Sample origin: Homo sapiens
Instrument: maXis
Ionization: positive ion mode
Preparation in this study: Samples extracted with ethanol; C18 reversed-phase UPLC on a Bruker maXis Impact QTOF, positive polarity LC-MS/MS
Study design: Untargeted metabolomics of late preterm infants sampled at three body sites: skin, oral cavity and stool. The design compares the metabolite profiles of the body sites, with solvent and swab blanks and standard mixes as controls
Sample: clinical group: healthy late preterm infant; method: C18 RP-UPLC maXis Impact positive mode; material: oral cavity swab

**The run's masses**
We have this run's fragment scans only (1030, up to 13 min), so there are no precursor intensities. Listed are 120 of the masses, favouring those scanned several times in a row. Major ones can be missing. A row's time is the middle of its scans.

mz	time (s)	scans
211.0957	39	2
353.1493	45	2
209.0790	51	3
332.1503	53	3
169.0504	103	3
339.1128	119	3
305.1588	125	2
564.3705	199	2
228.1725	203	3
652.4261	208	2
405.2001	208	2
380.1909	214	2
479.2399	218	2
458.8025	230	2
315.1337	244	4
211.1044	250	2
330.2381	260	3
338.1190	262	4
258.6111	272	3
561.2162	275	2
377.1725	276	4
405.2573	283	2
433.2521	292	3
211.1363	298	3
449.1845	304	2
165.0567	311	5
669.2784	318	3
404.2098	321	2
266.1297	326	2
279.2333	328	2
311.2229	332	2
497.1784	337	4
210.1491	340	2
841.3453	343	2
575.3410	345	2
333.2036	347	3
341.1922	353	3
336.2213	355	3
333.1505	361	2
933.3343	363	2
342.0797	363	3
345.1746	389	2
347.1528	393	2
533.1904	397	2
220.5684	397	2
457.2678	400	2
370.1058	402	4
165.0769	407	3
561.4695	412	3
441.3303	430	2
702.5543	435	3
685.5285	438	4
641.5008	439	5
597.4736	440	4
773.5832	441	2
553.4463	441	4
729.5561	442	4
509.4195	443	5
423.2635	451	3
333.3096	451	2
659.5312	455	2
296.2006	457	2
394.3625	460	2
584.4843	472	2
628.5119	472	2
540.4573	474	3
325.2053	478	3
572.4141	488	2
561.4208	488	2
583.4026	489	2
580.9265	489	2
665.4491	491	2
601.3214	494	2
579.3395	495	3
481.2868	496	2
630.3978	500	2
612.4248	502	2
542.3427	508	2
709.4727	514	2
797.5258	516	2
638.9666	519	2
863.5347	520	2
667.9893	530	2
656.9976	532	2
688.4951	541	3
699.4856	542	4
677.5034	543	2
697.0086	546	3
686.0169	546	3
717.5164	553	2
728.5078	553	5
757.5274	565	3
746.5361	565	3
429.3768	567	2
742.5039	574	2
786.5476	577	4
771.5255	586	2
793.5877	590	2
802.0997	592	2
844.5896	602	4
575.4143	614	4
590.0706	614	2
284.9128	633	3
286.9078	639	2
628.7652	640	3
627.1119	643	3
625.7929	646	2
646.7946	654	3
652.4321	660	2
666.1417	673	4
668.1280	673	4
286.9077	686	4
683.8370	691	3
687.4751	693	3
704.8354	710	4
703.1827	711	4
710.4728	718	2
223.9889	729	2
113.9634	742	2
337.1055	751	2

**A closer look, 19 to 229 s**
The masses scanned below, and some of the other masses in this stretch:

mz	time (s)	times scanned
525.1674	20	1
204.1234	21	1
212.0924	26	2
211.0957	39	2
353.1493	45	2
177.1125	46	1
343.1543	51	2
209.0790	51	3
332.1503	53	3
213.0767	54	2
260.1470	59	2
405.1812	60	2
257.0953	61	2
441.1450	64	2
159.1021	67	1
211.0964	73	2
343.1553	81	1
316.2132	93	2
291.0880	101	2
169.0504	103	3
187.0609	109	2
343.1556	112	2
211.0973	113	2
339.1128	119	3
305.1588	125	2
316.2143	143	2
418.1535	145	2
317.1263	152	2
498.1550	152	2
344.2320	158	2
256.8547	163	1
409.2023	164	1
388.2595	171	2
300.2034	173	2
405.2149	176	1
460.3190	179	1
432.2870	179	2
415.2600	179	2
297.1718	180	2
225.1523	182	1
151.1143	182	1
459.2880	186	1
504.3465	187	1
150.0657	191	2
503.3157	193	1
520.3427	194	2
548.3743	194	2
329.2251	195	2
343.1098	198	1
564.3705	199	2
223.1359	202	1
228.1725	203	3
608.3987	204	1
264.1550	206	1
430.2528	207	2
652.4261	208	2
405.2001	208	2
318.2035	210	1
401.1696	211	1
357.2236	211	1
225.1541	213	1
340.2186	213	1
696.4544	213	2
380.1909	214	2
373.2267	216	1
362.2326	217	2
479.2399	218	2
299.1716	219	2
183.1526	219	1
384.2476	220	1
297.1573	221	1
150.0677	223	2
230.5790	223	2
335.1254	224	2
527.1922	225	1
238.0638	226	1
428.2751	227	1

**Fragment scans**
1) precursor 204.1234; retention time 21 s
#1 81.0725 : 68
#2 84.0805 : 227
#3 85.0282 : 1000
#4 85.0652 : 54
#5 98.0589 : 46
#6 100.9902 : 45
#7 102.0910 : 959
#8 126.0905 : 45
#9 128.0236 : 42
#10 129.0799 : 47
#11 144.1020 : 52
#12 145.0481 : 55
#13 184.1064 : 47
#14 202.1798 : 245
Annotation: Composition C9H18NO4+; not identified further. (p = 0.98).
Peak formulas, by exact mass:
  84.0805 C5H10N+
  85.0282 C4H5O2+
  85.0652 C5H9O+
  98.0589 C5H8NO+
  102.0910 C5H12NO+
  126.0905 C7H12NO+ (loss of C2H6O3)
  144.1020 C7H14NO2+ (loss of C2H4O2)
  145.0481 C6H9O4+ (loss of C3H9N)

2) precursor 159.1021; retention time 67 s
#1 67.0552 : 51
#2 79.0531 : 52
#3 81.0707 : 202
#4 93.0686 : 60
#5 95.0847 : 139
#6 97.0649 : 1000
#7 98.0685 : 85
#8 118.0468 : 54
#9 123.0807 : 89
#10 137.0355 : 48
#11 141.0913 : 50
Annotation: Ion C8H15O3+, likely [M+H]+ of C8H14O3; structure open. (p = 0.91).
Peak formulas, by exact mass:
  67.0552 C5H7+ (loss of C3H8O3)
  79.0531 C6H7+
  81.0707 C6H9+ (loss of C2H6O3)
  93.0686 C7H9+
  95.0847 C7H11+ (loss of CH2O2 + H2O)
  97.0649 C6H9O+ (loss of C2H6O2)
  123.0807 C8H11O+ (loss of 2 H2O)
  141.0913 C8H13O2+ (loss of H2O)

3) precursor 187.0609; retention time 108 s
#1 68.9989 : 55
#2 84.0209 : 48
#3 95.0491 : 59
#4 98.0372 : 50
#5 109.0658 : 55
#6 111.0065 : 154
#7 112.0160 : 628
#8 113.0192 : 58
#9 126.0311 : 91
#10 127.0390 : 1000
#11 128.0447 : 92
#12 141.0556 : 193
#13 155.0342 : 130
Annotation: Ion C8H11O5+, likely [M+H]+ of C8H10O5; structure open. (p = 0.94).
Peak formulas, by exact mass:
  68.9989 C3HO2+
  95.0491 C6H7O+ (loss of C2H4O4)
  109.0658 C7H9O+ (loss of CH2O4)
  111.0065 C5H3O3+ (loss of C3H8O2)
  127.0390 C6H7O3+ (loss of C2H4O2)
  141.0556 C7H9O3+ (loss of CH2O2)
  155.0342 C7H7O4+ (loss of CH4O)
Possible structures for C8H10O5 [M+H]+ (probability):
  COC1=CC(=O)C(OC)(OC)C1=O (in silico), p=0.09
  COC1=CC(=O)C(O)C(OC)C1=O (in silico), p=0.03
  other, p=0.88

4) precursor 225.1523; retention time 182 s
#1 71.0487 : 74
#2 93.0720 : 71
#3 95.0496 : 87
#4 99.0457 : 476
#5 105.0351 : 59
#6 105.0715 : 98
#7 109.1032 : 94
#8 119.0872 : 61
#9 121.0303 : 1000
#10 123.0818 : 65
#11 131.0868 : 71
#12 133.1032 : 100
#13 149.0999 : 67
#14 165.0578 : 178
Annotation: Fragments with one fitting formula: 109.1032 C8H13+. Formula: undetermined. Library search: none.

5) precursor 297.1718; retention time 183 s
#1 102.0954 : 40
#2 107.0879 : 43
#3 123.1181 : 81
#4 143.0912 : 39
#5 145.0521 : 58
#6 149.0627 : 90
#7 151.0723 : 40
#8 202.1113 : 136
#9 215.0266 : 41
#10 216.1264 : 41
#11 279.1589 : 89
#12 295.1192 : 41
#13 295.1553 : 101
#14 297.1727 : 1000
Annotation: Fragments with one fitting formula: 123.1181 C9H15+. Formula: undetermined. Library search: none.

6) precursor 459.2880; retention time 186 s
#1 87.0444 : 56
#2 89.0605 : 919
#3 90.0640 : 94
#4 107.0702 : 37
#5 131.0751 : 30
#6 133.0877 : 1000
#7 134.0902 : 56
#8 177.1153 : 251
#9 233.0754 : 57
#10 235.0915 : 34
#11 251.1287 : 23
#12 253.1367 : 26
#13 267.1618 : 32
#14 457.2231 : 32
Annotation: Fragments with one fitting formula: 89.0605 C4H9O2+, 87.0444 C4H7O2+. Formula candidates: C23H43N2O5S+, score 0.12. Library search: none.

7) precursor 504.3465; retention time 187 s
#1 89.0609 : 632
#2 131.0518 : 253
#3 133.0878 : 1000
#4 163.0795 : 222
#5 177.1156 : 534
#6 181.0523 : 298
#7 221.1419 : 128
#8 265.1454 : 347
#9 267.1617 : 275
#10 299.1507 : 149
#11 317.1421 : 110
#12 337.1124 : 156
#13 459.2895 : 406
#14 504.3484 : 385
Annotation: Neutral losses: C2H7N to 459.2895. Fragments with one fitting formula: 89.0609 C4H9O2+. Formula: undetermined. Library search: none.

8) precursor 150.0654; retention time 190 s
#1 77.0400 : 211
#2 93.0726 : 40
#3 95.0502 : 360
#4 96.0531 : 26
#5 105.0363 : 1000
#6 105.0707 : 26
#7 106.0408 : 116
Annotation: Tentative composition C7H8N3O+. This scan alone may not settle the call. Much of the strong signal is not assigned to this ion.

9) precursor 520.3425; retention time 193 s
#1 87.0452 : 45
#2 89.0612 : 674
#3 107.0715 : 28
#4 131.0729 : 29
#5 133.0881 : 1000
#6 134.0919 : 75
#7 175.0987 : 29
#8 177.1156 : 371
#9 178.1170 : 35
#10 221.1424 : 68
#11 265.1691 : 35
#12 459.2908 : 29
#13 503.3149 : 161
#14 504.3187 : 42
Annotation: Neutral losses: NH3 to 503.3149. Fragments with one fitting formula: 89.0612 C4H9O2+. Formula candidates: C25H50N3O6S+, score 0.17. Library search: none.

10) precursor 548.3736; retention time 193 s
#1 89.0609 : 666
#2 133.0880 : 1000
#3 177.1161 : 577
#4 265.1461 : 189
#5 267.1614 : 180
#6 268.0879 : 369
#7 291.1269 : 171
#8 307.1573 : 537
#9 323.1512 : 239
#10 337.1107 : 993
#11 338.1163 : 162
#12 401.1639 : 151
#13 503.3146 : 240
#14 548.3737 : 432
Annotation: Neutral losses: C2H7N to 503.3146. Fragments with one fitting formula: 89.0609 C4H9O2+. Formula: undetermined. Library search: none.

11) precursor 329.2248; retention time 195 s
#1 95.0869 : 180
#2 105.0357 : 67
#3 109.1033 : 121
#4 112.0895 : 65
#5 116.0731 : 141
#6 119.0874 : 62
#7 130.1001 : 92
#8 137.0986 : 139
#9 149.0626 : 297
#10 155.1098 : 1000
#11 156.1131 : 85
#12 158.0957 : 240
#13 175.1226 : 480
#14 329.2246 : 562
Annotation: Fragments with one fitting formula: 95.0869 C7H11+. Formula: undetermined. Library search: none.

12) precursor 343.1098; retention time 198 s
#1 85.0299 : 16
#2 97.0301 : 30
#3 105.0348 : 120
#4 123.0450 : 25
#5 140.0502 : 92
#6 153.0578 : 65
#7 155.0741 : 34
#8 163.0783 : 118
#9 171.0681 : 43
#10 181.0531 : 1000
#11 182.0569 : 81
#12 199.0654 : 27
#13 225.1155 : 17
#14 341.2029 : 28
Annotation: Formula candidates: C18H16FN2O4+, score 0.72. If right, neutral C18H15FN2O4, [M+H]+. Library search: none.

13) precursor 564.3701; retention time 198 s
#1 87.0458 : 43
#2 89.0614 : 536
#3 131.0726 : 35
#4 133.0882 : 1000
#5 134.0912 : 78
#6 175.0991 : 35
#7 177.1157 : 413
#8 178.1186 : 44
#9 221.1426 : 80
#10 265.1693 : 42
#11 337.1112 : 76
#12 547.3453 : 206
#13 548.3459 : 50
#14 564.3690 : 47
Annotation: Neutral losses: NH3 to 547.3453. Fragments with one fitting formula: 89.0614 C4H9O2+. Formula: undetermined. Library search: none.

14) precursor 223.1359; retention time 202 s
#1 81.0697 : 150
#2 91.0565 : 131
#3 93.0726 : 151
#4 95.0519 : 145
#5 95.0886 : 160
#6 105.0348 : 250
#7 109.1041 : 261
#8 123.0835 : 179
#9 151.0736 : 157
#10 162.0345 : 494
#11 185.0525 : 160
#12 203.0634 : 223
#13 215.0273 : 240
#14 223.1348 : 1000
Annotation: Tentative composition C13H19O3+. This scan alone may not settle the call. Much of the strong signal is not assigned to this ion.

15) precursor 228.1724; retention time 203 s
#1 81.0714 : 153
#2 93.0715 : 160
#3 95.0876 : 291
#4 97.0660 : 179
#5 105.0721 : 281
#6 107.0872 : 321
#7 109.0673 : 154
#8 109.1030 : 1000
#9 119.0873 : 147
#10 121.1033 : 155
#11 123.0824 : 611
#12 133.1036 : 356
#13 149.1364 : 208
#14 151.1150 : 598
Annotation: Fragments with one fitting formula: 123.0824 C8H11O+, 121.1033 C9H13+, 109.1030 C8H13+, 107.0872 C8H11+, 93.0715 C7H9+, 81.0714 C6H9+. Formula: undetermined. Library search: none.

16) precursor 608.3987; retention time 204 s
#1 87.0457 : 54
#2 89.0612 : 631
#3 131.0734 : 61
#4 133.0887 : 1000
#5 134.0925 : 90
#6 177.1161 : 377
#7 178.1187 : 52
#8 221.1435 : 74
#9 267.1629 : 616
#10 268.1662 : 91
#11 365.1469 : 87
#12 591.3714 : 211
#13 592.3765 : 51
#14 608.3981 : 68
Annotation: Neutral losses: NH3 to 591.3714. Fragments with one fitting formula: 89.0612 C4H9O2+, 87.0457 C4H7O2+. Formula candidates: C30H58NO11+, score 0.08. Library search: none.

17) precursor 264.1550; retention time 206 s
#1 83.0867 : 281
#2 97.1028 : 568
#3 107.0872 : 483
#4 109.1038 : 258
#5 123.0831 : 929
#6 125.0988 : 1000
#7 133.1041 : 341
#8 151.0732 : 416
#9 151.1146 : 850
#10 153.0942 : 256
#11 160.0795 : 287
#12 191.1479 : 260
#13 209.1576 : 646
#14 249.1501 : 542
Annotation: Fragments with one fitting formula: 107.0872 C8H11+, 97.1028 C7H13+, 83.0867 C6H11+. Formula: undetermined. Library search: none.

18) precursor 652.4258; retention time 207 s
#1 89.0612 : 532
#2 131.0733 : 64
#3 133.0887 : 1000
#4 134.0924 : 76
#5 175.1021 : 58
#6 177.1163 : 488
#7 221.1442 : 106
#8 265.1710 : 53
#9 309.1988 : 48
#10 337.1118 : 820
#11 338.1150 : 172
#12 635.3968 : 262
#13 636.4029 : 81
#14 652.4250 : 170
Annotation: Neutral losses: NH3 to 635.3968. Fragments with one fitting formula: 89.0612 C4H9O2+. Formula: undetermined. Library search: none.

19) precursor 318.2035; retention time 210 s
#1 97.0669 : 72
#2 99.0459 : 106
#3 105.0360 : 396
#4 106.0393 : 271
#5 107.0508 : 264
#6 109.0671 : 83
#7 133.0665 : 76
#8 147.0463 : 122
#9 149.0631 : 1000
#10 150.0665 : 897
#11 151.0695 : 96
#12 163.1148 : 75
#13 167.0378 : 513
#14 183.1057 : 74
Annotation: Tentative composition C19H28NO3+. This scan alone may not settle the call. Much of the strong signal is not assigned to this ion.

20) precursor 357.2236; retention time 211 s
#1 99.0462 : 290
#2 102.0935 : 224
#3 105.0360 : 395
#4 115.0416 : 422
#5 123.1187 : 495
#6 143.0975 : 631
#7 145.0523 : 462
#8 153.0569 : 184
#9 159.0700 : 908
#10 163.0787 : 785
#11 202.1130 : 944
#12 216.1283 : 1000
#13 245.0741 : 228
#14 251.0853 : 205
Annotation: Fragments with one fitting formula: 123.1187 C9H15+. Formula: undetermined. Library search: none.

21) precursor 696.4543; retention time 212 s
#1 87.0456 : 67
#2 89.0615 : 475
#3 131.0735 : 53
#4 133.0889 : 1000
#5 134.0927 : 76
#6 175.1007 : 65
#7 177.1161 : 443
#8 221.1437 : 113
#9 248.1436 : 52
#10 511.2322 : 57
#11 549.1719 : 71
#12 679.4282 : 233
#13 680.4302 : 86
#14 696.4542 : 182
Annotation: Neutral losses: NH3 to 679.4282. Fragments with one fitting formula: 89.0615 C4H9O2+, 87.0456 C4H7O2+. Formula candidates: C34H66NO13+, score 0.21; C38H67NO8P+, score 0.09. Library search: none.

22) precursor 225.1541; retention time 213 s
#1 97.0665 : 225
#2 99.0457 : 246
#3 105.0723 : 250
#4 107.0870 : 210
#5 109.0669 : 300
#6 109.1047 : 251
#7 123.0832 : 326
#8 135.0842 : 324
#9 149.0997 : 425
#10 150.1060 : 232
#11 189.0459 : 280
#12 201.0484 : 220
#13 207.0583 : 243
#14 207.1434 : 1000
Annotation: Neutral losses: H2O to 207.1434. Formula: undetermined. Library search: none.

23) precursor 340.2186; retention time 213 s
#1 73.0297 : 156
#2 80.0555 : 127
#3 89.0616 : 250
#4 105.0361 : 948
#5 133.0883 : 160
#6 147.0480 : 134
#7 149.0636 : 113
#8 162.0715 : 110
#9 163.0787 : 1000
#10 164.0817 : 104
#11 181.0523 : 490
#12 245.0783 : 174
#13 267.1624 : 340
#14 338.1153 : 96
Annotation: Fragments with one fitting formula: 89.0616 C4H9O2+, 73.0297 C3H5O2+. Formula: undetermined. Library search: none.

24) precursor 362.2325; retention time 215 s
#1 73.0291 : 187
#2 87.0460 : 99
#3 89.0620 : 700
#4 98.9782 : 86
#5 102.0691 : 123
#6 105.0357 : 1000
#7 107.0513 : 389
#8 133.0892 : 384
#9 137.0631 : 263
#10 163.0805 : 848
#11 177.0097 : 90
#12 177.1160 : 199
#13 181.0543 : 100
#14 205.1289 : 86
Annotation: Fragments with one fitting formula: 87.0460 C4H7O2+, 73.0291 C3H5O2+. Formula: undetermined. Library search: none.

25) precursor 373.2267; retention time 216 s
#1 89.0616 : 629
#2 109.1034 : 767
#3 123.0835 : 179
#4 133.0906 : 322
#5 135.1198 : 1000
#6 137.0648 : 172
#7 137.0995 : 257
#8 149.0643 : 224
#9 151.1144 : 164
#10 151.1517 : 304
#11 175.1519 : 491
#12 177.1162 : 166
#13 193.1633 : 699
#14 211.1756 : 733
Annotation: Neutral losses: C6H10O5 to 211.1756, C6H12O6 to 193.1633. Fragments with one fitting formula: 89.0616 C4H9O2+. Formula: undetermined. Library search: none.

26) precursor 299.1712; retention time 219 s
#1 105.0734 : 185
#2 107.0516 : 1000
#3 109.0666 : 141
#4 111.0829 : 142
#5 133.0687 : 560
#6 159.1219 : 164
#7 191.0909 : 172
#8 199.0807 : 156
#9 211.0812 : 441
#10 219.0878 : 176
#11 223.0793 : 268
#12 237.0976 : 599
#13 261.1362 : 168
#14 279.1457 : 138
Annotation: Fragments with one fitting formula: 109.0666 C7H9O+. Formula: undetermined. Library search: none.

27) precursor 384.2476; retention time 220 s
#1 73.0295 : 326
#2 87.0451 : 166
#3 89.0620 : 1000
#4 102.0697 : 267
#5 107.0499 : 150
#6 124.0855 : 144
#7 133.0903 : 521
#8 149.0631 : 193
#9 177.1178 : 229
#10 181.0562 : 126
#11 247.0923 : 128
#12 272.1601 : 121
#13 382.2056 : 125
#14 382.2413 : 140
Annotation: Fragments with one fitting formula: 87.0451 C4H7O2+, 73.0295 C3H5O2+. Formula: undetermined. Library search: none.

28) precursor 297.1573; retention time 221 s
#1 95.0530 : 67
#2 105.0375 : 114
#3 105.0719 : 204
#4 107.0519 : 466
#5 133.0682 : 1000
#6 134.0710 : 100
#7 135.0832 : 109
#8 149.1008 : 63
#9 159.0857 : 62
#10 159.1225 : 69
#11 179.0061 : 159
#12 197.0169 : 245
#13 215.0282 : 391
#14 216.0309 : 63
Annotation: Tentative composition C18H21N2O2+. This scan alone may not settle the call. Much of the strong signal is not assigned to this ion.

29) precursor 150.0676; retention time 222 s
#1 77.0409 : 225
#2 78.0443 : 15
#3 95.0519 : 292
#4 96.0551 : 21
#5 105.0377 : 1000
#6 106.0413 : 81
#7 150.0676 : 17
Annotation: Tentative composition C7H8N3O+. This scan alone may not settle the call. Much of the strong signal is not assigned to this ion.

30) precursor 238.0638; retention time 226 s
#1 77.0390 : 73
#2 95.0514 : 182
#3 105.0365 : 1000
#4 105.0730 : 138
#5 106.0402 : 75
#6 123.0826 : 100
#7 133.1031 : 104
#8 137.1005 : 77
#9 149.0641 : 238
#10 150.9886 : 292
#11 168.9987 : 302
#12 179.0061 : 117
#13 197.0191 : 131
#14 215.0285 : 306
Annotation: Fragments with one fitting formula: 123.0826 C8H11O+. Formula: undetermined. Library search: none.

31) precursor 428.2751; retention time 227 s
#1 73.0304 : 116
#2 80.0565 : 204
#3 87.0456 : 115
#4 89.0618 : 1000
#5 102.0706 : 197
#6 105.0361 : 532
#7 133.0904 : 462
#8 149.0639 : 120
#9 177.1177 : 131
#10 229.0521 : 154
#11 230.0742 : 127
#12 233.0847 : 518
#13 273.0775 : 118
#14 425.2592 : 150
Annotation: Fragments with one fitting formula: 89.0618 C4H9O2+, 87.0456 C4H7O2+, 73.0304 C3H5O2+. Formula: undetermined. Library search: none.

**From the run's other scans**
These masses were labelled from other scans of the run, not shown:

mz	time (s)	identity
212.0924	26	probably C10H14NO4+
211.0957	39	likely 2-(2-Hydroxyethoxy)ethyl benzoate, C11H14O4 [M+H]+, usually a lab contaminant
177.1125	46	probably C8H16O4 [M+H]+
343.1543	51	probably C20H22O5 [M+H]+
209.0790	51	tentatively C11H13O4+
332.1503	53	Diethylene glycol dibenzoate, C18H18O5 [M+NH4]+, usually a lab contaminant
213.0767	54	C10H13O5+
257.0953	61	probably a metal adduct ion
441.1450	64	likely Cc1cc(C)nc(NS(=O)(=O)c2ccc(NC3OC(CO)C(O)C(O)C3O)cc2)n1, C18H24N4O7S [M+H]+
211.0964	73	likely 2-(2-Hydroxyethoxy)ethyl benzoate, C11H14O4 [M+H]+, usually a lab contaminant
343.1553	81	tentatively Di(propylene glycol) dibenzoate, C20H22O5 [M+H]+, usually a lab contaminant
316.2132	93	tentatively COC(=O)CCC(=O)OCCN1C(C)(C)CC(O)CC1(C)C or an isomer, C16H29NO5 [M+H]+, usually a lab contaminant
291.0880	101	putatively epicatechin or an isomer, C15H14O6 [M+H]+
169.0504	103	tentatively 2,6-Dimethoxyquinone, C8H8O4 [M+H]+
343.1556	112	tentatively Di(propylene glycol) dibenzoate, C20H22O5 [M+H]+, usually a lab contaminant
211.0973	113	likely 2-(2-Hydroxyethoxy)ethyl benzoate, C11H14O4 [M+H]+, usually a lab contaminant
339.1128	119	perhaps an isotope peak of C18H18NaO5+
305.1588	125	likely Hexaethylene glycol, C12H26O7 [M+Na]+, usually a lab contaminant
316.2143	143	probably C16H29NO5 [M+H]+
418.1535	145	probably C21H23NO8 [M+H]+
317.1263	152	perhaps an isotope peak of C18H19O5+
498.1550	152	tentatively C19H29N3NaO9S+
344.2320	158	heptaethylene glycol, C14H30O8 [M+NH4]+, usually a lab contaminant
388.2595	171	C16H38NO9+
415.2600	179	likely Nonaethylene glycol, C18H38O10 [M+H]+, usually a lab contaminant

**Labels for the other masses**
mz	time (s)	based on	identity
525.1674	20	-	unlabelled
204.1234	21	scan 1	C9H18NO4+
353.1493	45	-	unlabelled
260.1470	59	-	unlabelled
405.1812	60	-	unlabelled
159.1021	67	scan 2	probably C8H14O3 [M+H]+
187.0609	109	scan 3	probably C8H10O5 [M+H]+
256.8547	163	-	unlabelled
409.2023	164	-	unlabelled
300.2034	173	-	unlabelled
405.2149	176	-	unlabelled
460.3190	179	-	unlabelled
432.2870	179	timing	probably [M+NH4]+ of the molecule that gives 415.2600 (likely Nonaethylene glycol), usually a lab contaminant
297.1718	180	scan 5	unlabelled
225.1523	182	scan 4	unlabelled
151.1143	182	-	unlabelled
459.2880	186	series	probably an ethoxylated polymer, one of a series with steps of C2H4O
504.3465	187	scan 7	unlabelled
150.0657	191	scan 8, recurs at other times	tentatively C7H8N3O+ (the spectrum may be mixed) (perhaps background, or a peak's tail)
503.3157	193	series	probably an ethoxylated polymer, one of a series with steps of C2H4O
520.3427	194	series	probably an ethoxylated polymer, one of a series with steps of C2H4O
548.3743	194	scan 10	unlabelled
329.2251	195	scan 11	unlabelled
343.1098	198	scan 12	unlabelled
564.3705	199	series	probably an ethoxylated polymer, one of a series with steps of C2H4O
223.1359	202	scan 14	tentatively C13H19O3+ (the spectrum may be mixed)
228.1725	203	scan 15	unlabelled
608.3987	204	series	probably an ethoxylated polymer, one of a series with steps of C2H4O
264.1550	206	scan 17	unlabelled
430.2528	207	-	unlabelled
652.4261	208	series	probably an ethoxylated polymer, one of a series with steps of C2H4O
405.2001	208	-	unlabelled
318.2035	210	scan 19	tentatively C19H28NO3+ (the spectrum may be mixed)
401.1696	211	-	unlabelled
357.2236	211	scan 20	unlabelled
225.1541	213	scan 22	unlabelled
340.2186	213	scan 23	unlabelled
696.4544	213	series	probably an ethoxylated polymer, one of a series with steps of C2H4O
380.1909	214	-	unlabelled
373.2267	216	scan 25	unlabelled
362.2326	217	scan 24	unlabelled
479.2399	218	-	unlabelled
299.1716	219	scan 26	unlabelled
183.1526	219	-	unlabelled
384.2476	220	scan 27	unlabelled
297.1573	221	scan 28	tentatively C18H21N2O2+ (the spectrum may be mixed)
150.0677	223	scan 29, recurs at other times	tentatively C7H8N3O+ (the spectrum may be mixed) (perhaps background, or a peak's tail)
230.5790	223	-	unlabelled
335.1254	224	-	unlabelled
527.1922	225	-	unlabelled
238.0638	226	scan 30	unlabelled
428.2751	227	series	probably an ethoxylated polymer, one of a series with steps of C2H4O

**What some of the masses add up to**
- At 179 s, 2 masses probably come from one molecule, likely Nonaethylene glycol (C18H38O10), usually a lab contaminant: 415.2600 [M+H]+ and 432.2870 [M+NH4]+.